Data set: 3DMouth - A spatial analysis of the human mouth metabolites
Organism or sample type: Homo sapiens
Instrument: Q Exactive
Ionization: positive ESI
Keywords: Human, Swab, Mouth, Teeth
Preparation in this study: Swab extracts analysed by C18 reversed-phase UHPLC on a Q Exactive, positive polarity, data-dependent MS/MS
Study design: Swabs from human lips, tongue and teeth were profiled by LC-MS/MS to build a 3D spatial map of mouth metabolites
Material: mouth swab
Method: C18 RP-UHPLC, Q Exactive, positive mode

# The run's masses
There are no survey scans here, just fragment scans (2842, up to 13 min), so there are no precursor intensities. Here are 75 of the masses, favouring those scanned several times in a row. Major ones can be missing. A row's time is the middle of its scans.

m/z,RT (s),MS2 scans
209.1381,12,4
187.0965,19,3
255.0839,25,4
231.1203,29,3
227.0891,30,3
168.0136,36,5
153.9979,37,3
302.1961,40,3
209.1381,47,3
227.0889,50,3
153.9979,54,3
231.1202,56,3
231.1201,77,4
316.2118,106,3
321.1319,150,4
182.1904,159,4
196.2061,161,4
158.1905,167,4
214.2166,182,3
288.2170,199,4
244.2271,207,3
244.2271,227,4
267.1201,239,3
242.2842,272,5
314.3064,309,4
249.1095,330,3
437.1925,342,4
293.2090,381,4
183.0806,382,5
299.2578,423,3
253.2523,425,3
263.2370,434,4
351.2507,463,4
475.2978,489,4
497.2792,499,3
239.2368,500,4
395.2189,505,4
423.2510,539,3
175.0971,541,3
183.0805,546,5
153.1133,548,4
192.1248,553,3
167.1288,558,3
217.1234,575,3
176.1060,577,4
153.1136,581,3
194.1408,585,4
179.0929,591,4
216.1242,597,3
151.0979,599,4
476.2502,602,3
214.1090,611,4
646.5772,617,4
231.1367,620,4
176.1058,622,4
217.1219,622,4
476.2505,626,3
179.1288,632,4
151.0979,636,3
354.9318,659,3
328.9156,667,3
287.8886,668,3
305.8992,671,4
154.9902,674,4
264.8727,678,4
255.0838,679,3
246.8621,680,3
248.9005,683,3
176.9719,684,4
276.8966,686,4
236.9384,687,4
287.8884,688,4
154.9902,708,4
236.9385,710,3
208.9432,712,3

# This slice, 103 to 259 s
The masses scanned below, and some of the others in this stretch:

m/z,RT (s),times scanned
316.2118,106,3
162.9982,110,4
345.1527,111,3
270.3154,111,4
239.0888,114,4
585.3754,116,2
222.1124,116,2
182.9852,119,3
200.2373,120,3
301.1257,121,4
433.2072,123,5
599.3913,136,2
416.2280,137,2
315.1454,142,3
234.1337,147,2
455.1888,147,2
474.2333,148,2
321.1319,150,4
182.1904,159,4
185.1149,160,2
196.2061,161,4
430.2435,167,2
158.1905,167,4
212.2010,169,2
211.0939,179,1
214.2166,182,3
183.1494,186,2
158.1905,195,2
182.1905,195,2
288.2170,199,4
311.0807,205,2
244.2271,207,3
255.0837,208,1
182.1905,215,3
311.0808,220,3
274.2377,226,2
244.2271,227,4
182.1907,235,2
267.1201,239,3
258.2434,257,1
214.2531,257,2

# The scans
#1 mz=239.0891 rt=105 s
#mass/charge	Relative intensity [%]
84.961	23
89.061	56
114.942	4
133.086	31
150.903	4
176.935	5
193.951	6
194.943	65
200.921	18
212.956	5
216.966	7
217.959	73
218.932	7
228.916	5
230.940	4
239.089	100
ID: Ion formula probably C10H16NaO5+. This ion alone may not settle the call.

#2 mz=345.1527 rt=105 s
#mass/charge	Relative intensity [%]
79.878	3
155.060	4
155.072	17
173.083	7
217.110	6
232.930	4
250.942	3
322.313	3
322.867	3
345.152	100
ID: [M+Na]+ of C14H26O8; best candidate, uncertain: bis[2-(2-hydroxyethoxy)ethyl] hexanedioate, O=C(CCCCC(=O)OCCOCCO)OCCOCCO. This ion alone may not settle the call. (p = 0.56).
Assigned peaks:
  m/z 155.072 C8H11O3+
  m/z 173.083 C8H13O4+
  m/z 217.110 C10H17O5+
  m/z 345.152 C14H26NaO8+ (precursor)

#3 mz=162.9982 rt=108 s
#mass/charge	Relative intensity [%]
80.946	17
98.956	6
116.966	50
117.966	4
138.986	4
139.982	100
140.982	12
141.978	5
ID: Likely inorganic or metal-containing ion. (p = 0.80)

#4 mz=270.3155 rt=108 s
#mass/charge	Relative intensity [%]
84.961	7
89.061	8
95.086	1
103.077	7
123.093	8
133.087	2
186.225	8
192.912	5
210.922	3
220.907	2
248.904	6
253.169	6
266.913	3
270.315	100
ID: Ion formula probably C18H40N+. This scan alone may not settle the call.

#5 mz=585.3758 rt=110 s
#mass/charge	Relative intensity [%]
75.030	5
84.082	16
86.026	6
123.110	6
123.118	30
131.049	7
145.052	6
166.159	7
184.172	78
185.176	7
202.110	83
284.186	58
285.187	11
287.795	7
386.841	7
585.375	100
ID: Ion formula probably C30H53N2O9+. This scan alone may not settle the call. (p = 0.70).
Assigned peaks:
  m/z 84.082 C5H10N+
  m/z 123.118 C9H15+
  m/z 131.049 C9H7O+
  m/z 145.052 C6H9O4+
  m/z 166.159 C11H20N+
  m/z 184.172 C11H22NO+
  m/z 284.186 C15H26NO4+
  m/z 585.375 C30H53N2O9+ (precursor)

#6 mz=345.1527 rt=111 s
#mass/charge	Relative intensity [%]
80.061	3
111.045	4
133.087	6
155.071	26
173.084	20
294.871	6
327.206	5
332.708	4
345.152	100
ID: Ion formula probably C14H26NaO8+. This ion alone may not settle the call. (p = 0.87).
Assigned peaks:
  m/z 111.045 C6H7O2+
  m/z 133.087 C6H13O3+
  m/z 155.071 C8H11O3+
  m/z 345.152 C14H26NaO8+ (precursor)

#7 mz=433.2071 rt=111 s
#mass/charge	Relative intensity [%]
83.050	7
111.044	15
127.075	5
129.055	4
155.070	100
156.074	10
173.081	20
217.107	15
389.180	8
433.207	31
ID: [M+H]+ of C20H32O10; best candidate, uncertain: 1,4,7,14,17,20-hexaoxacyclohexacosane-8,13,21,26-tetrone, O=C1CCCCC(=O)OCCOCCOC(=O)CCCCC(=O)OCCOCCO1. (p = 0.67).
Assigned peaks:
  m/z 83.050 C5H7O+
  m/z 111.044 C6H7O2+
  m/z 127.075 C7H11O2+
  m/z 129.055 C6H9O3+
  m/z 155.070 C8H11O3+
  m/z 173.081 C8H13O4+
  m/z 217.107 C10H17O5+
  m/z 389.180 C18H29O9+
  m/z 433.207 C20H33O10+ (precursor)
Chance of each structure for C20H32O10 [M+H]+:
  67% 1,4,7,14,17,20-hexaoxacyclohexacosane-8,13,21,26-tetrone, O=C1CCCCC(=O)OCCOCCOC(=O)CCCCC(=O)OCCOCCO1
  33% something else

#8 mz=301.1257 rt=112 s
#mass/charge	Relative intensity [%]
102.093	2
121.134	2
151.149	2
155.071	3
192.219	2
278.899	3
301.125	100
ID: Ion formula probably C13H18N4NaO3+. This ion alone may not settle the call.

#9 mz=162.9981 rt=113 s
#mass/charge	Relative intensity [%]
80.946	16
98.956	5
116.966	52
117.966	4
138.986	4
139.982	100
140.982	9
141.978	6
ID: Likely inorganic or metal-containing ion. (p = 0.80)

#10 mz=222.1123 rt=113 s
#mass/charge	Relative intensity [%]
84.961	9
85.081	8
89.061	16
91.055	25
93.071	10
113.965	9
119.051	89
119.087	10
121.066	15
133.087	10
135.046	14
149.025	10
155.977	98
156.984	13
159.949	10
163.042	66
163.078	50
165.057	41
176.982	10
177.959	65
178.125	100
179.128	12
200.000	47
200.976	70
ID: Losses from the precursor: C5H7NO3 to 93.071. By mass alone: 119.087 C9H11+, 93.071 C7H9+, 91.055 C7H7+, 89.061 C4H9O2+. Often a marker: 91.055 (benzyl or tropylium), 89.061 (polyethylene glycol unit); isomers are possible.

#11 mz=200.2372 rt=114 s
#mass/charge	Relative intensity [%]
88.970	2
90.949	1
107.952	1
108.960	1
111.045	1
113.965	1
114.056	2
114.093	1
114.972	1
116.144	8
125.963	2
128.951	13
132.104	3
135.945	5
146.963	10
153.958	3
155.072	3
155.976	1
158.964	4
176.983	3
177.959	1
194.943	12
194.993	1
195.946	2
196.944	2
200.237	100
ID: Likely inorganic or metal-containing ion. (p = 0.80)

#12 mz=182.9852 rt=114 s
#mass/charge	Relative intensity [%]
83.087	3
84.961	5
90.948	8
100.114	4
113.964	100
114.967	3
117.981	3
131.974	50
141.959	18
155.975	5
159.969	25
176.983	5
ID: Likely inorganic or metal-containing ion. (p = 0.80)

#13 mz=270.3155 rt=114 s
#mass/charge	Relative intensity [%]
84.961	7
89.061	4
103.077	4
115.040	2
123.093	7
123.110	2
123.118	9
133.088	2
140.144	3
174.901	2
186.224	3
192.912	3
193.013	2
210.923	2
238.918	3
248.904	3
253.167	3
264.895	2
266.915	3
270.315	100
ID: The ion is C18H40N+. This scan alone may not settle the call.

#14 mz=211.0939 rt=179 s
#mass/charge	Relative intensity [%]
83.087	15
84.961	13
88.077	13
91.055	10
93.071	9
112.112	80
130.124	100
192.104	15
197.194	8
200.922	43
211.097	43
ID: Ion formula probably C9H16NaO4+. This ion alone may not settle the call. Much of the strong signal is not assigned to this ion.

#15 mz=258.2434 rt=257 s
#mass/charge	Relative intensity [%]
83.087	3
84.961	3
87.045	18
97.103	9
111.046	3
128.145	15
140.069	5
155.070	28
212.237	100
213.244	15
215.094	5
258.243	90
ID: Ion C15H32NO2+, likely [M+H]+ of C15H31NO2; structure open. (p = 0.99).
Assigned peaks:
  m/z 87.045 C4H7O2+
  m/z 97.103 C7H13+
  m/z 128.145 C8H18N+
  m/z 212.237 C14H30N+
  m/z 258.243 C15H32NO2+ (precursor)
Chance of each structure for C15H31NO2 [M+H]+:
  11% CCCCCCCC(NCCCCCC)C(=O)O (in silico)
  8% 2-aminopentadecanoic acid, CCCCCCCCCCCCCC(N)C(=O)O
  3% CCCCCCCNC(CCCCCC)C(=O)O (in silico)
  78% something else

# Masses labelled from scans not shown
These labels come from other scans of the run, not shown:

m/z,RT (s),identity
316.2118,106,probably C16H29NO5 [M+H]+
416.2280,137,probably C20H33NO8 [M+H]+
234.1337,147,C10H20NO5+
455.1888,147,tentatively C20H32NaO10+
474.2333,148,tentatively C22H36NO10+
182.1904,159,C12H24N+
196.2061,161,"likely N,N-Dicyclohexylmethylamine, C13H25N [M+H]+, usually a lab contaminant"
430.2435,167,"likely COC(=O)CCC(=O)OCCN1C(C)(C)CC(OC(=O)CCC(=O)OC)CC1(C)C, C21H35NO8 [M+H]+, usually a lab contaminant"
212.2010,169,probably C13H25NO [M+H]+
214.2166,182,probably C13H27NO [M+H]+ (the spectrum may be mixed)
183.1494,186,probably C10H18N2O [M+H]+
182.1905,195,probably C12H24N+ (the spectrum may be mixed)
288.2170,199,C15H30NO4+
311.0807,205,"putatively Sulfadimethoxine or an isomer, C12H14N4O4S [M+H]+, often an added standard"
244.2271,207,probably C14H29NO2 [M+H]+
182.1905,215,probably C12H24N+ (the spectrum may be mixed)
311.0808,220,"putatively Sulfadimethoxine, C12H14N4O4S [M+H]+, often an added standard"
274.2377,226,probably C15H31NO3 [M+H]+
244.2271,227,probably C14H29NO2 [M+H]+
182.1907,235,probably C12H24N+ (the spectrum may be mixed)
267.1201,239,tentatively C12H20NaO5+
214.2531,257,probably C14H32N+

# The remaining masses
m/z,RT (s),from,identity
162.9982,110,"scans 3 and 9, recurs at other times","probably an inorganic or metal-containing ion (perhaps background, or a peak's tail)"
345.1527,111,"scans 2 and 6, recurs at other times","tentatively bis[2-(2-hydroxyethoxy)ethyl] hexanedioate, C14H26O8 [M+Na]+, usually a lab contaminant (perhaps background, or a peak's tail)"
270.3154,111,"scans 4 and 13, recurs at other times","tentatively C18H40N+ (perhaps background, or a peak's tail)"
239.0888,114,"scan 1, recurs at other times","tentatively C10H16NaO5+ (perhaps background, or a peak's tail)"
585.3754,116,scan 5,tentatively C30H53N2O9+
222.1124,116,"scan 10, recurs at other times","unlabelled (perhaps background, or a peak's tail)"
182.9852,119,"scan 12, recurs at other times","probably an inorganic or metal-containing ion (perhaps background, or a peak's tail)"
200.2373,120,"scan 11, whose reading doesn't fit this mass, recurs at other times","unlabelled (perhaps background, or a peak's tail)"
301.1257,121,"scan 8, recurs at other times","tentatively C13H18N4NaO3+ (perhaps background, or a peak's tail)"
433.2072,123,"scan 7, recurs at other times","tentatively 1,4,7,14,17,20-hexaoxacyclohexacosane-8,13,21,26-tetrone, C20H32O10 [M+H]+, usually a lab contaminant (perhaps background, or a peak's tail)"
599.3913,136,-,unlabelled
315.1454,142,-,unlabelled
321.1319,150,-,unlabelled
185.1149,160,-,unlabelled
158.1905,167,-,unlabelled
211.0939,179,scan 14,tentatively C9H16NaO4+ (the spectrum may be mixed)
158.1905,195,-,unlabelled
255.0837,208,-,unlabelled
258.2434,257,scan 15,probably C15H31NO2 [M+H]+